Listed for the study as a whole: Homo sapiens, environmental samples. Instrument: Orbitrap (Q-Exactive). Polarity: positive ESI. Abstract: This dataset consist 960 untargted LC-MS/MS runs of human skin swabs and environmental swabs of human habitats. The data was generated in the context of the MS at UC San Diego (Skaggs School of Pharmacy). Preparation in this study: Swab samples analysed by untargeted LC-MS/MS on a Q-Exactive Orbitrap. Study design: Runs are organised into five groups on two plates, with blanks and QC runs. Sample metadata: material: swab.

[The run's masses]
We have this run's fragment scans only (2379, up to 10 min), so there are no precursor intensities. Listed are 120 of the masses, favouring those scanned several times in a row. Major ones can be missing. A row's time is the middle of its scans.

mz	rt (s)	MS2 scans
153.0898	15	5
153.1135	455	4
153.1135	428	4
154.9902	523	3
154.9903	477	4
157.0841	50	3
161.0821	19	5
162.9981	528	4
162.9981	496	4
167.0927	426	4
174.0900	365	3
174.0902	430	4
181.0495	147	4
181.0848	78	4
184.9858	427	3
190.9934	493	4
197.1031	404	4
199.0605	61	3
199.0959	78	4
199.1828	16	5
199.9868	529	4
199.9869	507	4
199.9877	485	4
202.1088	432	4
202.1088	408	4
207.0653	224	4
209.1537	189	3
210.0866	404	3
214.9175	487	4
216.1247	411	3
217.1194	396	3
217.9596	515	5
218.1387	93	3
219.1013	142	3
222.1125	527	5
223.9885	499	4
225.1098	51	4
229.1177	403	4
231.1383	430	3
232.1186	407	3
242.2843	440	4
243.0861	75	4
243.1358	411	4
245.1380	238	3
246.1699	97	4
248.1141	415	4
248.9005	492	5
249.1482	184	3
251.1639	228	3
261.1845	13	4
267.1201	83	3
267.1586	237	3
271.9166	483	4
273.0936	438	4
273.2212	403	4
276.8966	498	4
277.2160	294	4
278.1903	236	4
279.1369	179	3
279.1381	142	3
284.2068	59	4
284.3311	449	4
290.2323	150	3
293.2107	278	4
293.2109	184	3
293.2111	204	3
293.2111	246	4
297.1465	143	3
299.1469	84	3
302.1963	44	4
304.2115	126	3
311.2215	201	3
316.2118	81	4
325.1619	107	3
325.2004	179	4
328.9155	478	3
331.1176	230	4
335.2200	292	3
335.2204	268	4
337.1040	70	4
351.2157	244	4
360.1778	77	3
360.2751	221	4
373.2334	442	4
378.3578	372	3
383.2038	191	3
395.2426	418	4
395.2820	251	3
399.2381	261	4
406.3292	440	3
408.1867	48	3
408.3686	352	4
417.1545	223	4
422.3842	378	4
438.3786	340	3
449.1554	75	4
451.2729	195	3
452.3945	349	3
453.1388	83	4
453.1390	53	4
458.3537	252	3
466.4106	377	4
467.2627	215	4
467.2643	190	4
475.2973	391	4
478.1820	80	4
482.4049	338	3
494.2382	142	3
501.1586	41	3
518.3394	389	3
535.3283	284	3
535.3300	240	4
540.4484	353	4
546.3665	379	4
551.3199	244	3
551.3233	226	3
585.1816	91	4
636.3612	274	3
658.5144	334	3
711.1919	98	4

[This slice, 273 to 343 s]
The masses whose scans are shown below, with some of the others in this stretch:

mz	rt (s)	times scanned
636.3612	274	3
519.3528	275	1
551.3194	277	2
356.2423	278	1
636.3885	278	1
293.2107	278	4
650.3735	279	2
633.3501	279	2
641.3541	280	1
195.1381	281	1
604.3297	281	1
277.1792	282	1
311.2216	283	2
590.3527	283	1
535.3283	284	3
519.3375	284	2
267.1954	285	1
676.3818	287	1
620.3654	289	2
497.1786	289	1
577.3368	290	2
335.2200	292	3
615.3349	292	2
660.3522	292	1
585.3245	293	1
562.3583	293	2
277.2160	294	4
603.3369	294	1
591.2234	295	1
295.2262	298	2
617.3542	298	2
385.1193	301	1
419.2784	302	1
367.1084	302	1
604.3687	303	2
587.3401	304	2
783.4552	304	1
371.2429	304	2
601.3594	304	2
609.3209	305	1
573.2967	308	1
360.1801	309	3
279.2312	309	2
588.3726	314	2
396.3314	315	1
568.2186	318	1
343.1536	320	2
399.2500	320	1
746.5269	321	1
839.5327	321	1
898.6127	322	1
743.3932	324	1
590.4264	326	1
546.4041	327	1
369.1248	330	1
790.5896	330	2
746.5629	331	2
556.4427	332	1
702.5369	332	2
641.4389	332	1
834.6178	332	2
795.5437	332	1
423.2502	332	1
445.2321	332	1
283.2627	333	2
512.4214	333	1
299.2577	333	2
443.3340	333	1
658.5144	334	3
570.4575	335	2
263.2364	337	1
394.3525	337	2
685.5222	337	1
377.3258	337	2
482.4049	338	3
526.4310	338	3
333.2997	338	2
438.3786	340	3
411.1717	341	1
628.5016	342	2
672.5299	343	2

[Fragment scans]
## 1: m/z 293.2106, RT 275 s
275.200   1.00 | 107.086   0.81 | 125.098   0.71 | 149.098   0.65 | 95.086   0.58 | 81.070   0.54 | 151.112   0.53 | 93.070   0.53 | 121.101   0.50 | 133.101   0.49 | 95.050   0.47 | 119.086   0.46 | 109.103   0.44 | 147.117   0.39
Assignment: Losses from the precursor: H2O to 275.200. Small ions: 151.112 C10H15O+, 107.086 C8H11+, 95.086 C7H11+, 93.070 C7H9+, 81.070 C6H9+.

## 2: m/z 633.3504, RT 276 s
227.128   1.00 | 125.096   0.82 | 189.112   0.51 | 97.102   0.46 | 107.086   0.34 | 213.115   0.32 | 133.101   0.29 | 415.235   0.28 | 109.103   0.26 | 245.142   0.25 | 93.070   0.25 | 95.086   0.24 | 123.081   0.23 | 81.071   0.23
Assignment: Small ions: 133.101 C10H13+, 107.086 C8H11+, 97.102 C7H13+, 95.086 C7H11+, 93.070 C7H9+.

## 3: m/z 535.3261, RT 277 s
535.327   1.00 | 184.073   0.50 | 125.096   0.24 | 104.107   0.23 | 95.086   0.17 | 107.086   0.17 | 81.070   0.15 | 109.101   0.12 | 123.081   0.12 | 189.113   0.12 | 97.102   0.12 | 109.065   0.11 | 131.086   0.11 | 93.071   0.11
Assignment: Small ions: 109.101 C8H13+, 107.086 C8H11+, 104.107 C5H14NO+, 95.086 C7H11+, 81.070 C6H9+. Commonly read as 104.107 (choline), though other structures fit.

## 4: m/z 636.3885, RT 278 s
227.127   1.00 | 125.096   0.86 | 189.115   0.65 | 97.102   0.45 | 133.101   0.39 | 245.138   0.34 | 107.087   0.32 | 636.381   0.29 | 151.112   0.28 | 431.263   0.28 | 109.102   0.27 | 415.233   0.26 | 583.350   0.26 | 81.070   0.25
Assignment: Small ions: 151.112 C10H15O+, 133.101 C10H13+, 109.102 C8H13+, 97.102 C7H13+, 81.070 C6H9+.

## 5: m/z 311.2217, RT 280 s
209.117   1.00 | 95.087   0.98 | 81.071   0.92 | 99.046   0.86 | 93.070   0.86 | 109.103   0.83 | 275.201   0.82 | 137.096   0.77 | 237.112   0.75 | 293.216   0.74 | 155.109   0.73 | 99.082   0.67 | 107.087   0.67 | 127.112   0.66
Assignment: The ion is C18H31O4+. This scan alone may not settle the call.

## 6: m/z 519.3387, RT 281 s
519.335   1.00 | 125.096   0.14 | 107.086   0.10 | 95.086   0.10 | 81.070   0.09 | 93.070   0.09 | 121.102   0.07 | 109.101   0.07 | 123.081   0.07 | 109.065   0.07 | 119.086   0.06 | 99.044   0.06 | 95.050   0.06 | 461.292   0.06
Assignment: Small ions: 121.102 C9H13+, 107.086 C8H11+, 95.086 C7H11+, 93.070 C7H9+, 81.070 C6H9+.

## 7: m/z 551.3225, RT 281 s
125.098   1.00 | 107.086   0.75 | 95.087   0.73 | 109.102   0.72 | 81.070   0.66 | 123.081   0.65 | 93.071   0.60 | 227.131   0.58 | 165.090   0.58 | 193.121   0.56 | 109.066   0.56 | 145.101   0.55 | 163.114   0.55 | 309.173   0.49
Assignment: Small ions: 145.101 C11H13+, 109.102 C8H13+, 107.086 C8H11+, 81.070 C6H9+.

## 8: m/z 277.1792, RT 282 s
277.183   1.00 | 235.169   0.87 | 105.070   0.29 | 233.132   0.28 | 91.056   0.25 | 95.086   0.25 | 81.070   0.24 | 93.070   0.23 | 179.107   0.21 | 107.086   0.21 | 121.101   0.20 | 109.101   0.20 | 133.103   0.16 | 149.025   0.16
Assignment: Losses from the precursor: C2H2O to 235.169. Small ions: 107.086 C8H11+, 105.070 C8H9+, 95.086 C7H11+, 93.070 C7H9+, 81.070 C6H9+.

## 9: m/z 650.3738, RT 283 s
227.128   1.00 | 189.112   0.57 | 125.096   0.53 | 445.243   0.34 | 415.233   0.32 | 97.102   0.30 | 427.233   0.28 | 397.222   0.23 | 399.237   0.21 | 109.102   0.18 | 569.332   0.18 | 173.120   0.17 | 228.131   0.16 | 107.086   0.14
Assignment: Best ion formula, uncertain: C31H56NO13+.

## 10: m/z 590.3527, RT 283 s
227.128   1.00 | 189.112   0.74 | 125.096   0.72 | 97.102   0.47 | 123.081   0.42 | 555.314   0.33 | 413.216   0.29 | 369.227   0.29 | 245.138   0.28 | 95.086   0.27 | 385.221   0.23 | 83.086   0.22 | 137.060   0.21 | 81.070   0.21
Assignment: Best ion formula, uncertain: C29H52NO11+.

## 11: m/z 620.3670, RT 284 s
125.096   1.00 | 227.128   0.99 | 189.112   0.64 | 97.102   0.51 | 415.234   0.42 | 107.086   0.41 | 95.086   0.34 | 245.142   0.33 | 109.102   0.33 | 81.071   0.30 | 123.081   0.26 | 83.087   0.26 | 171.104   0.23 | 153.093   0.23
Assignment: Best ion formula, uncertain: C30H54NO12+.

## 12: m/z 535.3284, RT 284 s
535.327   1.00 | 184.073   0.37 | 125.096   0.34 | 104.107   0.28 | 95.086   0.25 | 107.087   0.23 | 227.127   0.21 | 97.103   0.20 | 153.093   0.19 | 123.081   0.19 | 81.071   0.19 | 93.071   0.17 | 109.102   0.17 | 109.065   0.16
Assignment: Small ions: 109.102 C8H13+, 109.065 C7H9O+, 104.107 C5H14NO+, 95.086 C7H11+, 81.071 C6H9+. Commonly read as 104.107 (choline), though other structures fit.

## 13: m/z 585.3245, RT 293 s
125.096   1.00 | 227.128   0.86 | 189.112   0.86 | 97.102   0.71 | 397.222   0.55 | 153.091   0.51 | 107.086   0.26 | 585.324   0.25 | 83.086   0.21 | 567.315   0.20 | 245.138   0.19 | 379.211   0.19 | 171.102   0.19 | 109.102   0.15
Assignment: Best ion formula, uncertain: C30H49O11+.

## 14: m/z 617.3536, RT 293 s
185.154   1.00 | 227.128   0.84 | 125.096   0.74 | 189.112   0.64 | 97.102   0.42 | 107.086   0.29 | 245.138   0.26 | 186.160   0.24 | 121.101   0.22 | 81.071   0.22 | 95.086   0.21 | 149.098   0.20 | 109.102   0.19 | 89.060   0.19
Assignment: Best ion formula, uncertain: C31H53O12+. This ion alone may not settle the call.

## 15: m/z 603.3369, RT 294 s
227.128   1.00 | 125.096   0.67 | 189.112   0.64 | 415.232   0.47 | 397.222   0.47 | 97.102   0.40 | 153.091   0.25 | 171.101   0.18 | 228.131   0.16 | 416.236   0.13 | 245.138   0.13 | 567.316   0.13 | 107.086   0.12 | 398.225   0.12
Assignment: Best ion formula, uncertain: C30H51O12+.

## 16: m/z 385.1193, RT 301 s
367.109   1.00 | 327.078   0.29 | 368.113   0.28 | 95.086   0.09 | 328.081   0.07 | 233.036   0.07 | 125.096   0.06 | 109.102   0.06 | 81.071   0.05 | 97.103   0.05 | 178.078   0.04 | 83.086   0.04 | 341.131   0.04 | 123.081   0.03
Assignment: Tentative formulas, best first: C22H22ClO4+, score 0.40. Losses from the precursor: H2O to 367.109. Small ions: 109.102 C8H13+, 95.086 C7H11+, 81.071 C6H9+.

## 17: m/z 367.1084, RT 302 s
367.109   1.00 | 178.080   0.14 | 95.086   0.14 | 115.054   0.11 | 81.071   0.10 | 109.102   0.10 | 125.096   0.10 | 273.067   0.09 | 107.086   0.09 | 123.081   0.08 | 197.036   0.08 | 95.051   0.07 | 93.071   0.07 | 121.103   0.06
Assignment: Small ions: 115.054 C9H7+, 109.102 C8H13+, 107.086 C8H11+, 95.086 C7H11+, 81.071 C6H9+.

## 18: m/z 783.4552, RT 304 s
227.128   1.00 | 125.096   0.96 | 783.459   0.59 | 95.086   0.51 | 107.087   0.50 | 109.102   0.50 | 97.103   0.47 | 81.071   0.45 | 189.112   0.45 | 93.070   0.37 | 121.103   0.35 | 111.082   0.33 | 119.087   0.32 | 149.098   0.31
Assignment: Small ions: 109.102 C8H13+, 95.086 C7H11+, 93.070 C7H9+, 81.071 C6H9+.

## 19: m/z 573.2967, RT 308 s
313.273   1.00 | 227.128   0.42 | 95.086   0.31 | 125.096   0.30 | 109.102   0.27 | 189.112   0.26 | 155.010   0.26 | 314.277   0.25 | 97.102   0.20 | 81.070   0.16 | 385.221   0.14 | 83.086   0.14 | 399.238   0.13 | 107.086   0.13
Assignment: Small ions: 109.102 C8H13+, 97.102 C7H13+, 95.086 C7H11+, 83.086 C6H11+, 81.070 C6H9+.

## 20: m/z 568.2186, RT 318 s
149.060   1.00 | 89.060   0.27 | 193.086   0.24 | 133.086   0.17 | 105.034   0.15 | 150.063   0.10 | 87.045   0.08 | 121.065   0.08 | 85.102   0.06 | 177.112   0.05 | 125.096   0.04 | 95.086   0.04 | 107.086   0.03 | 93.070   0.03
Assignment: C30H34NO10+; most likely C30H30O10 as [M+NH4]+. No structure assigned.
Candidates for C30H30O10 [M+NH4]+, with the chance of each: O=C(OCCOCCOC(=O)c1ccccc1C(=O)OCCOCCOC(=O)c1ccccc1)c1ccccc1 (in silico): 0.18 | something else: 0.82

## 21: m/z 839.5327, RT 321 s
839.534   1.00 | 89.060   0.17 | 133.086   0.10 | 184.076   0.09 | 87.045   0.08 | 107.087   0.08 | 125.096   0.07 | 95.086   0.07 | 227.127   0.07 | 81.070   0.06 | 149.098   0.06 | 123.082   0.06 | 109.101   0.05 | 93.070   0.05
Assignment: Small ions: 133.086 C6H13O3+, 95.086 C7H11+, 89.060 C4H9O2+, 87.045 C4H7O2+, 81.070 C6H9+. Commonly read as 133.086 (polyethylene glycol unit), 89.060 (polyethylene glycol unit), though other structures fit.

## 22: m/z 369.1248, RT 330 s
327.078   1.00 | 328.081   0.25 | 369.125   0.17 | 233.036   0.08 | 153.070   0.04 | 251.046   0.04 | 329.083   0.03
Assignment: Tentatively 2-Isopropylphenyl diphenyl phosphate, CC(C)c1ccccc1OP(=O)(Oc1ccccc1)Oc1ccccc1 (C21H21O4P, [M+H]+). Likely class: Organic phosphoric acids and derivatives.
Candidates for C21H21O4P [M+H]+, with the chance of each: 2-Isopropylphenyl diphenyl phosphate, CC(C)c1ccccc1OP(=O)(Oc1ccccc1)Oc1ccccc1: 0.58 | diphenyl (4-propan-2-ylphenyl) phosphate, CC(C)c1ccc(OP(=O)(Oc2ccccc2)Oc2ccccc2)cc1: 0.06 | diphenyl (3-propan-2-ylphenyl) phosphate, CC(C)c1cccc(OP(=O)(Oc2ccccc2)Oc2ccccc2)c1: 0.03 | something else: 0.33

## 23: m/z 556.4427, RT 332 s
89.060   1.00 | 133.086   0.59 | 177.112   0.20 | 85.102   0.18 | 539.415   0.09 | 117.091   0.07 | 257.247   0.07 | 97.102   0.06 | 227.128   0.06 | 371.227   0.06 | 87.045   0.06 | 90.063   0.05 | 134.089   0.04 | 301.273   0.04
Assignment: [M+NH4]+ of C28H58O9; a weak lead is Octaethylene glycol monododecyl ether, CCCCCCCCCCCCOCCOCCOCCOCCOCCOCCOCCOCCO or something close to it. Likely class: Organooxygen compounds.

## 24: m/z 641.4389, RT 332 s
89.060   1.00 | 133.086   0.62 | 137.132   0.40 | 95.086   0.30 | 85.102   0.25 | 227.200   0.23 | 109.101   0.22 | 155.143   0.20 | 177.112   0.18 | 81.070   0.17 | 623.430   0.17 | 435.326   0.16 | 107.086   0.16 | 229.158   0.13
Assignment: The ion is C39H61O7+. This scan alone may not settle the call.

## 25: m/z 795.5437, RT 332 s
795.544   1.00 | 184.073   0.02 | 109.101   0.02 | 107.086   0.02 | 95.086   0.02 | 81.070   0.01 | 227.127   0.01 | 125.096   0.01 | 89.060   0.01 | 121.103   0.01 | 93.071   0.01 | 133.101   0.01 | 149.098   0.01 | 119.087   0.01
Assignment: Small ions: 109.101 C8H13+, 107.086 C8H11+, 95.086 C7H11+, 89.060 C4H9O2+, 81.070 C6H9+. Commonly read as 89.060 (polyethylene glycol unit), though other structures fit.

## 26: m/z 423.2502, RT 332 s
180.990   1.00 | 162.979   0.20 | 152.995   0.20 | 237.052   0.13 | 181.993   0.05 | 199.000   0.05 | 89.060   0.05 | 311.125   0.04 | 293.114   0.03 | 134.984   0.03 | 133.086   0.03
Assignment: Likely dibutyl 2-dibutoxyphosphorylbutanedioate, CCCCOC(=O)CC(C(=O)OCCCC)P(=O)(OCCCC)OCCCC (C20H39O7P, [M+H]+).
Candidates for C20H39O7P [M+H]+, with the chance of each: dibutyl 2-dibutoxyphosphorylbutanedioate, CCCCOC(=O)CC(C(=O)OCCCC)P(=O)(OCCCC)OCCCC: 0.75 | something else: 0.25

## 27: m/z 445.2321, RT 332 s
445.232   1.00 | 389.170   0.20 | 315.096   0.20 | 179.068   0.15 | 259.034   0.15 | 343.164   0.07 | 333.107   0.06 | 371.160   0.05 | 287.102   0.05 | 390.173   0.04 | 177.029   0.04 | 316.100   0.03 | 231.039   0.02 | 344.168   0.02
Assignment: Comes out with scan 26, and the two masses fit one molecule, C20H39O7P, as [M+H]+ there and [M+Na]+ here. Tentatively dibutyl 2-dibutoxyphosphorylbutanedioate, CCCCOC(=O)CC(C(=O)OCCCC)P(=O)(OCCCC)OCCCC (C20H39O7P, [M+Na]+). Likely class: Organic phosphonic acids and derivatives.
Candidates for C20H39O7P [M+Na]+, with the chance of each: dibutyl 2-dibutoxyphosphorylbutanedioate, CCCCOC(=O)CC(C(=O)OCCCC)P(=O)(OCCCC)OCCCC: 0.53 | CC(C)COC(=O)CC(C(=O)OCC(C)C)P(=O)(OCC(C)C)OCC(C)C (in silico): 0.06 | something else: 0.41

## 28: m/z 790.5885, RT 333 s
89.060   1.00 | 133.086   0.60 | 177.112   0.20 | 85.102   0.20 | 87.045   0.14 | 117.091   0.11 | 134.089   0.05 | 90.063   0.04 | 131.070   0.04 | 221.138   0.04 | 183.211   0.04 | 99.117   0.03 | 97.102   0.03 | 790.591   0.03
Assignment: C39H84NO14+; most likely C39H80O14 as [M+NH4]+. No structure assigned.
Candidates for C39H80O14 [M+NH4]+, with the chance of each: CCCCCCCCCCCCCOCCOCCOCCOCCOCCOCCOCCOCCOCCOCCOCCOCCOCCO: 0.45 | CC(C)CCCCCCCCCCOCCOCCOCCOCCOCCOCCOCCOCCOCCOCCOCCOCCOCCO: 0.05 | something else: 0.50

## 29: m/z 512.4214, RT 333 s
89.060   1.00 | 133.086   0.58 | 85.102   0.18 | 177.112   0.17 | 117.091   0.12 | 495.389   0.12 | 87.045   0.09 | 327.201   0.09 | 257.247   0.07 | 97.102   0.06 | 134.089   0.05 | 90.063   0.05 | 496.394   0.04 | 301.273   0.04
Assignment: Small ions: 133.086 C6H13O3+, 117.091 C6H13O2+, 89.060 C4H9O2+, 87.045 C4H7O2+, 85.102 C6H13+. Commonly read as 133.086 (polyethylene glycol unit), 89.060 (polyethylene glycol unit), though other structures fit.

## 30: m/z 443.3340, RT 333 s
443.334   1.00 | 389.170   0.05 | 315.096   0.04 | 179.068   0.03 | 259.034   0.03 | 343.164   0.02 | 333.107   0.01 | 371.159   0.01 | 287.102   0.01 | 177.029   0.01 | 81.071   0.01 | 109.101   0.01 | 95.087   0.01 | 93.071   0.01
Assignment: The ion is C23H48NaO6+. This ion alone may not settle the call.

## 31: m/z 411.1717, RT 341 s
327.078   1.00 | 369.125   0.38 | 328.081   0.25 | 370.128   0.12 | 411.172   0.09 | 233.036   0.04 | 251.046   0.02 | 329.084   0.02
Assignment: C24H28O4P+; most likely C24H27O4P as [M+H]+. No structure assigned. Likely class: Organic phosphoric acids and derivatives.
Candidates for C24H27O4P [M+H]+, with the chance of each: Bis(2-isopropylphenyl) phenyl phosphate, CC(C)c1ccccc1OP(=O)(Oc1ccccc1)Oc1ccccc1C(C)C: 0.18 | something else: 0.82

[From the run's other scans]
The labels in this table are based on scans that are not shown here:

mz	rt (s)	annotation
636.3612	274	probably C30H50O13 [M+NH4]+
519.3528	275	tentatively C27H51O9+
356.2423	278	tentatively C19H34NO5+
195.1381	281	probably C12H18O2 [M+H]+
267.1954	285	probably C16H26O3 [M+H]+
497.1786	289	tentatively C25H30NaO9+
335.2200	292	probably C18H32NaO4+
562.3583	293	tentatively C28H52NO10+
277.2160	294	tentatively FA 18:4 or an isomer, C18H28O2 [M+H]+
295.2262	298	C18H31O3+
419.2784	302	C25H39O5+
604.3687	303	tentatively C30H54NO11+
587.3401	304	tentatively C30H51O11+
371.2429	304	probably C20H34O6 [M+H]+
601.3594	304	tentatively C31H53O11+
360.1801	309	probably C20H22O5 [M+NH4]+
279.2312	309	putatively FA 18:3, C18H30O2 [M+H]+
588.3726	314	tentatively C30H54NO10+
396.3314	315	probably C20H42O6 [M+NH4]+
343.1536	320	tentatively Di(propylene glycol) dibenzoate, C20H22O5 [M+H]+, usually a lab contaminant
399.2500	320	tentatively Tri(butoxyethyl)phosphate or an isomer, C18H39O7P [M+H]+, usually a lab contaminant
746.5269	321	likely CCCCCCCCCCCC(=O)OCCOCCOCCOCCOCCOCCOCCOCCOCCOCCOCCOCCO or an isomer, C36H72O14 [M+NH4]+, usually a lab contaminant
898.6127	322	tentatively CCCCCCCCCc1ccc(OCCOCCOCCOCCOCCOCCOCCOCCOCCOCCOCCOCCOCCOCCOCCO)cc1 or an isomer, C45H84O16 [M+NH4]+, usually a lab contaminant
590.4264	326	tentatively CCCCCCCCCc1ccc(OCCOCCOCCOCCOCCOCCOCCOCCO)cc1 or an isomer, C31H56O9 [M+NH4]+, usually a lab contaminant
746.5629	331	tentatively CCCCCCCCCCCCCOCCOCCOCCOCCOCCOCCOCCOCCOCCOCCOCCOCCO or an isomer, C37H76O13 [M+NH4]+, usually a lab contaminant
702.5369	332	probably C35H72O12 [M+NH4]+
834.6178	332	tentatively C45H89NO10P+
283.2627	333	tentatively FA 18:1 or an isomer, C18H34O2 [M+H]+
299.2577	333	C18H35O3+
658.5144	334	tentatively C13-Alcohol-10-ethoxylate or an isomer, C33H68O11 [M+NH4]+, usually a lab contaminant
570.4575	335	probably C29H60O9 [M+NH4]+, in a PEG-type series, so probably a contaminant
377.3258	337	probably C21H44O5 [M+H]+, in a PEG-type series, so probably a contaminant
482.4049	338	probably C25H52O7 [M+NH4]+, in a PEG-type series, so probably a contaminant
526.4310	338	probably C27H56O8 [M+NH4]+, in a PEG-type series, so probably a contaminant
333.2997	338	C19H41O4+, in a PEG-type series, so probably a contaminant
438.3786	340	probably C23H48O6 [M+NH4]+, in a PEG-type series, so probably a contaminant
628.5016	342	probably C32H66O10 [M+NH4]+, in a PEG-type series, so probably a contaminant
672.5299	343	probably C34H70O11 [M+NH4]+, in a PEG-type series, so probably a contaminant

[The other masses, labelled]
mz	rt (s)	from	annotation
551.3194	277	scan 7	unknown
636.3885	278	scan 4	unknown
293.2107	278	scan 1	unknown
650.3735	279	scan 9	tentatively C31H56NO13+
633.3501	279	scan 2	unknown
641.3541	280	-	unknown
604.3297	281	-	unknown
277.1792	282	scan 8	unknown
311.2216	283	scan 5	probably C18H31O4+
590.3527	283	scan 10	tentatively C29H52NO11+
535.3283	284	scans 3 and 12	unknown
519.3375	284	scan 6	unknown
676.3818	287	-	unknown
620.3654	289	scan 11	tentatively C30H54NO12+
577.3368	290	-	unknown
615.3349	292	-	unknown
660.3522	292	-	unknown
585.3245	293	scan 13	tentatively C30H49O11+
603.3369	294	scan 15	tentatively C30H51O12+
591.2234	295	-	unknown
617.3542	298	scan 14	tentatively C31H53O12+
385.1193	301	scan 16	unknown
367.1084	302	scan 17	unknown
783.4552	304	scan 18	unknown
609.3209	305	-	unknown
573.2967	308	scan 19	unknown
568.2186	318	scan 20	probably C30H30O10 [M+NH4]+
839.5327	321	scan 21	unknown
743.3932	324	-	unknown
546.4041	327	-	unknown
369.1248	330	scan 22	tentatively 2-Isopropylphenyl diphenyl phosphate, C21H21O4P [M+H]+, usually a lab contaminant
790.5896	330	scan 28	probably C39H80O14 [M+NH4]+
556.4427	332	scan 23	tentatively Octaethylene glycol monododecyl ether or an isomer, C28H58O9 [M+NH4]+, usually a lab contaminant
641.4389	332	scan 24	probably C39H61O7+
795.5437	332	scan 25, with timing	probably [M+Na]+ of the molecule that gives 790.5896 (C39H80O14)
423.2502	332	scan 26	likely dibutyl 2-dibutoxyphosphorylbutanedioate, C20H39O7P [M+H]+, usually a lab contaminant
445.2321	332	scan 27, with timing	probably [M+Na]+ of the molecule that gives 423.2502 (likely dibutyl 2-dibutoxyphosphorylbutanedioate), usually a lab contaminant
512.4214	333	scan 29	unknown
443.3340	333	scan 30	probably C23H48NaO6+
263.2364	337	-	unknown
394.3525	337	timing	probably [M+NH4]+ of the molecule that gives 377.3258 (C21H44O5), in a PEG-type series, so probably a contaminant
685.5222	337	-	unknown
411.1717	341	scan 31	probably C24H27O4P [M+H]+

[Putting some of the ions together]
- At 330 s, 2 masses probably come from one molecule, C39H80O14: 790.5896 [M+NH4]+ and 795.5437 [M+Na]+.
- At 332 s, 2 masses probably come from one molecule, likely dibutyl 2-dibutoxyphosphorylbutanedioate (C20H39O7P), usually a lab contaminant: 423.2502 [M+H]+ and 445.2321 [M+Na]+.
- At 337 s, 2 masses probably come from one molecule, C21H44O5, in a PEG-type series, so probably a contaminant: 377.3258 [M+H]+ and 394.3525 [M+NH4]+.